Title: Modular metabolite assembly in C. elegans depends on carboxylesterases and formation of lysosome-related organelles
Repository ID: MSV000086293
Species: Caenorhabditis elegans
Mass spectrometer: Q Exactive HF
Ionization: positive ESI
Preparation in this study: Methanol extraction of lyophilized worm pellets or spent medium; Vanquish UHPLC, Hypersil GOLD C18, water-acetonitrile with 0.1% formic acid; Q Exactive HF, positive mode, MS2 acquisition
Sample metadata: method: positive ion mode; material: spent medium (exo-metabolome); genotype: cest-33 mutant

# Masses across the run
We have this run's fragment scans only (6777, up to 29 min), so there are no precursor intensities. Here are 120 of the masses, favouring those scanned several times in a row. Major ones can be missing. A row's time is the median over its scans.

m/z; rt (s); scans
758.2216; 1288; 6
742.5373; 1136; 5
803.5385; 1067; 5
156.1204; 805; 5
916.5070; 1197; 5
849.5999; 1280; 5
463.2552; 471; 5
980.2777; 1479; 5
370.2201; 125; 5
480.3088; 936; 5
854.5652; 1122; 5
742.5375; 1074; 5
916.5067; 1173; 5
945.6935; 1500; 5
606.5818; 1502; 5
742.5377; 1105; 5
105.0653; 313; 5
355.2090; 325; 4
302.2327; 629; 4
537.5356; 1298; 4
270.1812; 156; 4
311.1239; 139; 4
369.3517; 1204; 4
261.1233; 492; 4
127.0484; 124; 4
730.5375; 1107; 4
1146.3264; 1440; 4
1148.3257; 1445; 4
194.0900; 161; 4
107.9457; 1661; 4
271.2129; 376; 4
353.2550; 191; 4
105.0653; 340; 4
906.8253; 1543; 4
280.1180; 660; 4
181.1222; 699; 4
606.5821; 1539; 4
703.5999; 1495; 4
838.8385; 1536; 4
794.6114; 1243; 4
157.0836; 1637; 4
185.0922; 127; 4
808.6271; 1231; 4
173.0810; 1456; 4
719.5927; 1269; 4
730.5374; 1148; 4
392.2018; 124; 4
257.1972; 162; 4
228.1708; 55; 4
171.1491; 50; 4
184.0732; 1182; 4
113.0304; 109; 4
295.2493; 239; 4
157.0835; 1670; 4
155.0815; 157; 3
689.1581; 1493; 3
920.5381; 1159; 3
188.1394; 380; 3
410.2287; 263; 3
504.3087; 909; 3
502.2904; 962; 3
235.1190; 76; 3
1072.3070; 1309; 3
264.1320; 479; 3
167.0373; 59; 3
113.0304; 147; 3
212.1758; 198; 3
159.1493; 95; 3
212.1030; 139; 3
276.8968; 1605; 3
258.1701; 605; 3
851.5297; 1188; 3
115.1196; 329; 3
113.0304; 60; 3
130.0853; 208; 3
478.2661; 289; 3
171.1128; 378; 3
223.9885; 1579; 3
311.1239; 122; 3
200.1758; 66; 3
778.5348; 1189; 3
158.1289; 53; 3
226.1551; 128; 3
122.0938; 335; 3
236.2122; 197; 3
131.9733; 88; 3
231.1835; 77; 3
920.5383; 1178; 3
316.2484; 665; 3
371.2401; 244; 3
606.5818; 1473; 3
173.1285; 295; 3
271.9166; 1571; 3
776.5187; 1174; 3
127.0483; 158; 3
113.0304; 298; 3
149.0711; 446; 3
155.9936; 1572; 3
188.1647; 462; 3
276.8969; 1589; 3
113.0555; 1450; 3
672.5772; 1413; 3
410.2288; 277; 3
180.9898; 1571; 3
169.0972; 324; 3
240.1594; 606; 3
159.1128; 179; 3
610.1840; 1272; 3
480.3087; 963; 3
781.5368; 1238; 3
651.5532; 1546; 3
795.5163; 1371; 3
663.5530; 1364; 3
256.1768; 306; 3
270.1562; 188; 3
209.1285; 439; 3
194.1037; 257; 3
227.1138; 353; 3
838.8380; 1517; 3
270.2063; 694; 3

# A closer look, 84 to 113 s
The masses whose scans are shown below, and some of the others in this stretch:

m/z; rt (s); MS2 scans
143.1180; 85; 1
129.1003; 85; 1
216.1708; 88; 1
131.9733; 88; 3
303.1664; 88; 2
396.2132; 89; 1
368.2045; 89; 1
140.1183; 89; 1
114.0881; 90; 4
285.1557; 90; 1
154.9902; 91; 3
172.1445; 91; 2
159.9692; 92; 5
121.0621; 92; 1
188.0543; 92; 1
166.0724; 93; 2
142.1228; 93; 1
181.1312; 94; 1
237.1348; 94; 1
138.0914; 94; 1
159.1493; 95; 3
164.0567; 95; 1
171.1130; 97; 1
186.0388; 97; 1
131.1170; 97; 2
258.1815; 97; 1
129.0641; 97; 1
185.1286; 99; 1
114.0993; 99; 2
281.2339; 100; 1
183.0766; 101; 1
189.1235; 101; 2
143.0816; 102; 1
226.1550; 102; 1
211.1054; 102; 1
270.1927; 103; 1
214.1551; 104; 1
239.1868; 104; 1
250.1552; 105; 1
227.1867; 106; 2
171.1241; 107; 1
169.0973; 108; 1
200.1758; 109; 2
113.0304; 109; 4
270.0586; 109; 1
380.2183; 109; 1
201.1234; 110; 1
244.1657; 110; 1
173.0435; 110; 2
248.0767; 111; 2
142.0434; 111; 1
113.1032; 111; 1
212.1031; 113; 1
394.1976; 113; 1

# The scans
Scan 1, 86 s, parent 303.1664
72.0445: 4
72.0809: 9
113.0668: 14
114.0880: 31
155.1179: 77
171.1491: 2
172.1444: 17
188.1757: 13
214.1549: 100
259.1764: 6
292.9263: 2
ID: Best ion formula, uncertain: C12H23N4O5+. This ion alone may not settle the call. Estimated probability 0.74.
Peak assignments: 72.0445 C3H6NO+; 72.0809 C4H10N+; 155.1179 C8H15N2O+; 172.1444 C8H18N3O+; 188.1757 C9H22N3O+; 214.1549 C10H20N3O2+ (loss of C2H3NO3); 259.1764 C11H23N4O3+ (loss of CO2)

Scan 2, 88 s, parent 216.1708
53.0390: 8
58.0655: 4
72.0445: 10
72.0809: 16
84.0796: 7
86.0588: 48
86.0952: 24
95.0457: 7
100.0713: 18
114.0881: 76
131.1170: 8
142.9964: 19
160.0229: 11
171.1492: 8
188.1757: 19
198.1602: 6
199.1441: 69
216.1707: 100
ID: Likely formula C10H21N3O2 ([M+H]+, ion C10H22N3O2+). Estimated probability 0.93.
Peak assignments: 53.0390 C4H5+; 58.0655 C3H8N+; 72.0445 C3H6NO+; 72.0809 C4H10N+; 84.0796 C5H10N+; 86.0588 C4H8NO+; 86.0952 C5H12N+; 131.1170 C6H15N2O+ (loss of C4H7NO); 171.1492 C9H19N2O+ (loss of CH3NO); 188.1757 C9H22N3O+ (loss of CO); 198.1602 C10H20N3O+ (loss of H2O); 199.1441 C10H19N2O2+ (loss of NH3); 216.1707 C10H22N3O2+ (precursor)
Possible structures for C10H21N3O2 [M+H]+ (probability): 0.38 N-(4-acetamidobutyl)-4-aminobutanamide, CC(=O)NCCCCNC(=O)CCCN; 0.62 none of these

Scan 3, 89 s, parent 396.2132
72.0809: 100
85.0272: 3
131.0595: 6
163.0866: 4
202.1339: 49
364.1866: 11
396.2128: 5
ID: Best ion formula, uncertain: C19H30N3O6+. Estimated probability 0.65.
Peak assignments: 72.0809 C4H10N+; 131.0595 C8H7N2+; 163.0866 C9H11N2O+; 202.1339 C12H16N3+; 396.2128 C19H30N3O6+ (precursor)

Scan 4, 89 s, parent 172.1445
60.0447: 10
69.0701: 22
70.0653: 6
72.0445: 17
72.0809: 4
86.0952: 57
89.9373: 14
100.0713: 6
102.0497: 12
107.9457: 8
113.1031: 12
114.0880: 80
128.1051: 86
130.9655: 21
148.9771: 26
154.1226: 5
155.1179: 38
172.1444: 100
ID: Best ion formula, uncertain: C8H18N3O+. Much of the strong signal is not assigned to this ion.

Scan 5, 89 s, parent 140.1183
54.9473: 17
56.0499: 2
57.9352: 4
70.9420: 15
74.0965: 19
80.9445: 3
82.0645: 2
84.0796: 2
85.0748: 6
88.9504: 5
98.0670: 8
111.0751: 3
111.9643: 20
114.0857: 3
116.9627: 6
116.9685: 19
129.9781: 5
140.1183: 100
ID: Best ion formula, uncertain: C7H14N3+. This spectrum alone may not be enough to confirm it.

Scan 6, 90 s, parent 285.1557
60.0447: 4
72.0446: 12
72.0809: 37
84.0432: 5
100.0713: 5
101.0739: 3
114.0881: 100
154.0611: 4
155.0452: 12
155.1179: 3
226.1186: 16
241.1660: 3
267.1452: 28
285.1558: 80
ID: Likely formula C12H20N4O4 ([M+H]+, ion C12H21N4O4+).

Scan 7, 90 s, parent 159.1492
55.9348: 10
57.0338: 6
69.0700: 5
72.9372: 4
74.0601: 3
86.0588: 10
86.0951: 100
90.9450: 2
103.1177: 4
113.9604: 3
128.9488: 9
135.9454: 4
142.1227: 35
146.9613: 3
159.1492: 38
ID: Likely C3:0 Cadaverine, CCC(=O)NCCCCCN (C8H18N2O, [M+H]+). This scan alone may not settle the call. Estimated probability 0.78.
Peak assignments: 57.0338 C3H5O+; 69.0700 C5H9+ (loss of C3H10N2O); 86.0588 C4H8NO+ from *CNC(=O)CC; 86.0951 C5H12N+ from *CCCCCN; 142.1227 C8H16NO+ (loss of NH3); 159.1492 C8H19N2O+ (precursor)
Possible structures for C8H18N2O [M+H]+ (probability): 0.78 C3:0 Cadaverine, CCC(=O)NCCCCCN; 0.22 none of these

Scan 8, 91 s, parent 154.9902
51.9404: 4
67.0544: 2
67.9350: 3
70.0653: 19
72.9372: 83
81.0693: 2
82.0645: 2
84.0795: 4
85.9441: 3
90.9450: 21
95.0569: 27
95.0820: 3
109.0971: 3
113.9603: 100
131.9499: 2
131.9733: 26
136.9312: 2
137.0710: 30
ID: Likely iron adduct ion: FeC4H7N2O+. Estimated probability 0.90.

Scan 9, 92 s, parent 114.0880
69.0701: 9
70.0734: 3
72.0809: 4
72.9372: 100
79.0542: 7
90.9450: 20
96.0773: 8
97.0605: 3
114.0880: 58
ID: Unknown.

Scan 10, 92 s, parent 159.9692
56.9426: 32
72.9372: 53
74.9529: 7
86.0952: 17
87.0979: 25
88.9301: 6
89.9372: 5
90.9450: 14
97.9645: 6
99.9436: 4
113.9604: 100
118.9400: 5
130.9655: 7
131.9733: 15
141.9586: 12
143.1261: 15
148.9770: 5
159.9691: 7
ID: Reads as inorganic or metal-containing ion. Estimated probability 0.80.

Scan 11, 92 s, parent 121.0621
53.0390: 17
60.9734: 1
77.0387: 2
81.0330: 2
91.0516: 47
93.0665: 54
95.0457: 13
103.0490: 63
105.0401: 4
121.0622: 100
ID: Mass differences fit CO to 93.0665, CH2O to 91.0516.

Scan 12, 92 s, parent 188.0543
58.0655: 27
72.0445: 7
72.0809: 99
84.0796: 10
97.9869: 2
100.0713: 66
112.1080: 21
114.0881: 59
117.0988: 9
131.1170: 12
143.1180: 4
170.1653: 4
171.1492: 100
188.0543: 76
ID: Ion formula C6H7N5NaO+; adduct and structure open. This ion alone may not settle the call. Much of the strong signal is not assigned to this ion.

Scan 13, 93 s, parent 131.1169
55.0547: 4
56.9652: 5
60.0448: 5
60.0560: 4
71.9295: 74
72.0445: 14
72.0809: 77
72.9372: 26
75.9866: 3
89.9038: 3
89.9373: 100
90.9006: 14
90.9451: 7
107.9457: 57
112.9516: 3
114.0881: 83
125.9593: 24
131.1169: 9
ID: Low-mass fragments fit 72.0809 C4H10N+, 72.0445 C3H6NO+.

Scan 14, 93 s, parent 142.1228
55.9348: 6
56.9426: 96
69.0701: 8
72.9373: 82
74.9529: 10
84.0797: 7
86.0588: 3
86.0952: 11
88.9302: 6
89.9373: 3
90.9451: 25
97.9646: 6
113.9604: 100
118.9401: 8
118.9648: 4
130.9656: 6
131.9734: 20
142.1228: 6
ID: Appears at about the same time as scan 7, and the two masses fit one molecule, C8H18N2O, as [M+H]+ there and [M+H-NH3]+ here. Going by this scan only: Reads as inorganic or metal-containing ion. Estimated probability 0.80.

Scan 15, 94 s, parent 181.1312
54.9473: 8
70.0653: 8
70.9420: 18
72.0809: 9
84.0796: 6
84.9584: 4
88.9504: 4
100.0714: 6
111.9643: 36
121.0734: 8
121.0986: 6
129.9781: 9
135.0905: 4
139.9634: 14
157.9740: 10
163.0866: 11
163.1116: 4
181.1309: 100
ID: Appears at about the same time as scan 7, and together they fit one molecule, C8H18N2O, as [M+H]+ there and [M+Na]+ here. So this ion is probably C8H18N2NaO+.

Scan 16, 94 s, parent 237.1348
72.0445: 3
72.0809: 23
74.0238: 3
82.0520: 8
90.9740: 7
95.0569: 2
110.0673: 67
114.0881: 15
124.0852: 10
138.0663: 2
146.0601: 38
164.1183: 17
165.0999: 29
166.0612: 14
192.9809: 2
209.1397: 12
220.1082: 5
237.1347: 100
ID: Ion formula C11H17N4O2+; adduct and structure open.

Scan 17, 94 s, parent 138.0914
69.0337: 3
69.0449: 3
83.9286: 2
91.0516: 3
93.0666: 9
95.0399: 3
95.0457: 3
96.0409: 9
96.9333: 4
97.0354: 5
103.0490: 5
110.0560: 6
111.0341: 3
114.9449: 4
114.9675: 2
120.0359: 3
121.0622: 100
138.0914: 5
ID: Best ion formula, uncertain: C8H12NO+. This spectrum alone may not be enough to confirm it.

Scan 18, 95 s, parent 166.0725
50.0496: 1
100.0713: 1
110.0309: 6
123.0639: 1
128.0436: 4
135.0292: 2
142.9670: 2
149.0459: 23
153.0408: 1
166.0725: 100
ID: Likely formula C6H7N5O ([M+H]+, ion C6H8N5O+). Estimated probability 0.98. Class: Imidazopyrimidines.
Peak assignments: 135.0292 C5H3N4O+ (loss of CH5N); 149.0459 C6H5N4O+ (loss of NH3); 166.0725 C6H8N5O+ (precursor)
Possible structures for C6H7N5O [M+H]+ (probability): 0.37 2-(methylamino)-1,7-dihydropurin-6-one, CNc1nc2nc[nH]c2c(=O)[nH]1; 0.05 1-Methylguanine, Cn1c(N)nc2nc[nH]c2c1=O; 0.58 none of these

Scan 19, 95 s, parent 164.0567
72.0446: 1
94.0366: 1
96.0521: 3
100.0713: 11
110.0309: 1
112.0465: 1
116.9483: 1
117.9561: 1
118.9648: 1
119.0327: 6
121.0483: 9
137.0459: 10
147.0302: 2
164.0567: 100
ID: [M+H]+ of C6H5N5O; best candidate, uncertain: Pterin, Nc1nc(O)c2nccnc2n1.

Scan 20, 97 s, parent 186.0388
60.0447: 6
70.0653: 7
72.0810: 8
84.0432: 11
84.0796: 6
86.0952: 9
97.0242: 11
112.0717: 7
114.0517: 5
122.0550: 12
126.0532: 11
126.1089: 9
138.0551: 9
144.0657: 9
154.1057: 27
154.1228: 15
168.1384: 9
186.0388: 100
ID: Comes out with scan 19, and together they fit one molecule, C6H5N5O, as [M+H]+ there and [M+Na]+ here. That would make the ion C6H5N5NaO+.

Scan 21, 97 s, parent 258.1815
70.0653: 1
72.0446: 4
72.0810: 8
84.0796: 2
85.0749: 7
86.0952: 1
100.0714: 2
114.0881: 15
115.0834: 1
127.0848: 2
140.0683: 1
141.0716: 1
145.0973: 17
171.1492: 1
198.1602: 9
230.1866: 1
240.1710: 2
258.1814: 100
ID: Mass differences fit H2O to 240.1710, C2H4O2 to 198.1602. Low-mass fragments fit 72.0810 C4H10N+, 72.0446 C3H6NO+.

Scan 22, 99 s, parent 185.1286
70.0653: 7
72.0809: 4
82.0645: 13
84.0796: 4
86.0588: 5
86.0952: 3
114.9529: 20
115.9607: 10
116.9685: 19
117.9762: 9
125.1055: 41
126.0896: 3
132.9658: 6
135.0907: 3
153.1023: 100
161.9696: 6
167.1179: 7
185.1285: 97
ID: Best ion formula, uncertain: C9H17N2O2+. Estimated probability 0.78.
Peak assignments: 70.0653 C4H8N+; 82.0645 C5H8N+; 84.0796 C5H10N+; 86.0588 C4H8NO+ (loss of C5H9NO); 153.1023 C8H13N2O+ (loss of CH4O); 167.1179 C9H15N2O+ (loss of H2O); 185.1285 C9H17N2O2+ (precursor)

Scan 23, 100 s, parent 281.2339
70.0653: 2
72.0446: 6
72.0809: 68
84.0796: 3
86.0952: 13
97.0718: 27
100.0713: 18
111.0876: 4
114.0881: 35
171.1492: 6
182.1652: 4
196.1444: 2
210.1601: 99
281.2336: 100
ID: Low-mass fragments fit 72.0809 C4H10N+, 72.0446 C3H6NO+.

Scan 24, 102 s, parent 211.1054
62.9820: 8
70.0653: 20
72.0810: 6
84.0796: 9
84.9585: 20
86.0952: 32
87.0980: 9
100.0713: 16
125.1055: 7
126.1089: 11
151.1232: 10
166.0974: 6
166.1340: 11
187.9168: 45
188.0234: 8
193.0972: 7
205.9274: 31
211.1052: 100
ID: Ion formula C8H16N2NaO3+; adduct and structure open. This ion alone may not settle the call.

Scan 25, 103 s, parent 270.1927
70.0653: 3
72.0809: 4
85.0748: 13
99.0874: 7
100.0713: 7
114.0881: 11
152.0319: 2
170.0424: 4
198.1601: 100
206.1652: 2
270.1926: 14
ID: Not annotated.

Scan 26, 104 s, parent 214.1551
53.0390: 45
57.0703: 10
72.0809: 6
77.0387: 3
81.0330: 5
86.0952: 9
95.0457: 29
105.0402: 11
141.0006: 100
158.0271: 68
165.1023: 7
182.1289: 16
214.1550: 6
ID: Best ion formula, uncertain: C10H20N3O2+. This ion alone may not settle the call. Much of the strong signal is not assigned to this ion.

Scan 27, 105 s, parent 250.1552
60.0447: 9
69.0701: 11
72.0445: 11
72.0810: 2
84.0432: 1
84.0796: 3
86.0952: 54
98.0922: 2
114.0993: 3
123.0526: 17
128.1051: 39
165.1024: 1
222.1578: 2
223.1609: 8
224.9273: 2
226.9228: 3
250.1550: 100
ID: Low-mass fragments fit 72.0445 C3H6NO+, 69.0701 C5H9+.

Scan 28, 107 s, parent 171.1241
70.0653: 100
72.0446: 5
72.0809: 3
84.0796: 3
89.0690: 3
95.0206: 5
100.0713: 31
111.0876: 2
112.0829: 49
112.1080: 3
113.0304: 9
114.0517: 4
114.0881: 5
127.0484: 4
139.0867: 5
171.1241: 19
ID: Best ion formula, uncertain: C7H15N4O+. This spectrum alone may not be enough to confirm it. Estimated probability 0.78.
Peak assignments: 70.0653 C4H8N+; 72.0446 C3H6NO+ (loss of C4H9N3); 171.1241 C7H15N4O+ (precursor)
Possible structures for C7H14N4O [M+H]+ (probability): 0.10 CC(=O)NC1CCCN1C(=N)N (in silico); 0.04 CC(=O)NCCC1CN=C(N)N1; 0.86 none of these

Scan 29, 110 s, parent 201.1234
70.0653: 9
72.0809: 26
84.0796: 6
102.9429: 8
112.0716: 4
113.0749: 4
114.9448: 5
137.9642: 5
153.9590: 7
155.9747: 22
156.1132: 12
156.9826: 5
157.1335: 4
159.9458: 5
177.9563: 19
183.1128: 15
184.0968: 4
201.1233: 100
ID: Best ion formula, uncertain: C9H17N2O3+. This spectrum alone may not be enough to confirm it.

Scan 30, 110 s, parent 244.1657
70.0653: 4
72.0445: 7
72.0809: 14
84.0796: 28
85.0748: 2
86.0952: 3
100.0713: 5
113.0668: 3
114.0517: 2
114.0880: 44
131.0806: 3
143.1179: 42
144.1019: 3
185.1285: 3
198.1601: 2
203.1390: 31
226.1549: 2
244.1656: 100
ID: Best ion formula, uncertain: C11H22N3O3+. This ion alone may not settle the call. Estimated probability 0.58.
Peak assignments: 70.0653 C4H8N+; 72.0445 C3H6NO+; 72.0809 C4H10N+; 84.0796 C5H10N+; 85.0748 C4H9N2+; 86.0952 C5H12N+; 131.0806 C5H11N2O2+; 143.1179 C7H15N2O+; 144.1019 C7H14NO2+; 185.1285 C9H17N2O2+ (loss of C2H5NO); 198.1601 C10H20N3O+ (loss of CH2O2); 203.1390 C9H19N2O3+ (loss of C2H3N); 226.1549 C11H20N3O2+ (loss of H2O); 244.1656 C11H22N3O3+ (precursor)

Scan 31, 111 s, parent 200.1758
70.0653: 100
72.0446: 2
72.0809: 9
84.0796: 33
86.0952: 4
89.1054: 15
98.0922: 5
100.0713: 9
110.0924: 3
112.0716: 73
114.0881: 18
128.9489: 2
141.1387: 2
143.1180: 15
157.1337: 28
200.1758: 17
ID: Best ion formula, uncertain: C10H22N3O+. This scan alone may not settle the call. Estimated probability 0.89.
Peak assignments: 70.0653 C4H8N+; 72.0809 C4H10N+; 84.0796 C5H10N+; 86.0952 C5H12N+; 143.1180 C7H15N2O+ (loss of C3H7N); 157.1337 C8H17N2O+ (loss of C2H5N); 200.1758 C10H22N3O+ (precursor)

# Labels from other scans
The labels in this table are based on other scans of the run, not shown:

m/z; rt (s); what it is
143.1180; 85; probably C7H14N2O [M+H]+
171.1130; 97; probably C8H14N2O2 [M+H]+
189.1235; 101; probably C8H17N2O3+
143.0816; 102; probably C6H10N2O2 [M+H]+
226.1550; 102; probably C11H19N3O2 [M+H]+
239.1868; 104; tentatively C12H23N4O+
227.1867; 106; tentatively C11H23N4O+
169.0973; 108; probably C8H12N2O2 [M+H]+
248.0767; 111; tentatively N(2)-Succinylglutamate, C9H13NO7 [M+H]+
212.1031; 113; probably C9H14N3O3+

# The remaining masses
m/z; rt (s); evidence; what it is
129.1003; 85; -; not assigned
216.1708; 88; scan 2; probably C10H21N3O2 [M+H]+
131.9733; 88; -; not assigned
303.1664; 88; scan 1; tentatively C12H23N4O5+
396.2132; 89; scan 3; tentatively C19H30N3O6+
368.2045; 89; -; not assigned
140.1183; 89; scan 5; tentatively C7H14N3+
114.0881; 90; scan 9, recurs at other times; not assigned (perhaps background, or a peak's tail)
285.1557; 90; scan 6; probably C12H20N4O4 [M+H]+
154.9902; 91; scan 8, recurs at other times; probably an iron adduct ion (perhaps background, or a peak's tail)
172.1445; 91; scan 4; tentatively C8H18N3O+ (the spectrum may be mixed)
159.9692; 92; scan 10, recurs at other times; probably an inorganic or metal-containing ion (perhaps background, or a peak's tail)
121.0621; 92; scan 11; not assigned
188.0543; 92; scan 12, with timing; probably [M+Na]+ of the molecule that gives 166.0724 (C6H7N5O)
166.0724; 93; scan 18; probably C6H7N5O [M+H]+
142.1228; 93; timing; probably [M+H-NH3]+ of the molecule that gives 159.1493 (likely C3:0 Cadaverine)
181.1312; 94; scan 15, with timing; probably [M+Na]+ of the molecule that gives 159.1493 (likely C3:0 Cadaverine)
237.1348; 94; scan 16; probably C11H17N4O2+
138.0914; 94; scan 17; tentatively C8H12NO+
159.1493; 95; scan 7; likely C3:0 Cadaverine, C8H18N2O [M+H]+
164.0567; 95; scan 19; tentatively Pterin, C6H5N5O [M+H]+
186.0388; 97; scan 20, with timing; probably [M+Na]+ of the molecule that gives 164.0567 (tentatively Pterin)
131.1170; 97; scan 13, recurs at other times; not assigned (perhaps background, or a peak's tail)
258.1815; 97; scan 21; not assigned
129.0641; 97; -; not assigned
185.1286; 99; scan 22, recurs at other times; tentatively C9H17N2O2+ (perhaps background, or a peak's tail)
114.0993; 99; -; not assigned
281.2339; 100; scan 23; not assigned
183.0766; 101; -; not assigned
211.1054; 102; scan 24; probably C8H16N2NaO3+
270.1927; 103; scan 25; not assigned
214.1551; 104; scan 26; tentatively C10H20N3O2+ (the spectrum may be mixed)
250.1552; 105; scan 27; not assigned
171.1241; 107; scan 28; tentatively C7H15N4O+
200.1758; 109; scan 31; tentatively C10H22N3O+
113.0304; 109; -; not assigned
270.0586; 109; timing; probably [M+Na]+ of the molecule that gives 248.0767 (tentatively N(2)-Succinylglutamate)
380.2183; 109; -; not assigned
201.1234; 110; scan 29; tentatively C9H17N2O3+
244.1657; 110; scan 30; tentatively C11H22N3O3+
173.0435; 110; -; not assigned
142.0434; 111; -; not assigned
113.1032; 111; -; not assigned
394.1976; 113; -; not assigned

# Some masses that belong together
- At 93 s, 2 masses probably come from one molecule, C6H7N5O: 166.0724 [M+H]+ and 188.0543 [M+Na]+.
- At 95 s, 3 masses probably come from one molecule, likely C3:0 Cadaverine (C8H18N2O): 159.1493 [M+H]+, 181.1312 [M+Na]+ and 142.1228 [M+H-NH3]+.
- At 95 s, 2 masses probably come from one molecule, tentatively Pterin (C6H5N5O): 164.0567 [M+H]+ and 186.0388 [M+Na]+.
- At 111 s, 2 masses probably come from one molecule, tentatively N(2)-Succinylglutamate (C9H13NO7): 248.0767 [M+H]+ and 270.0586 [M+Na]+.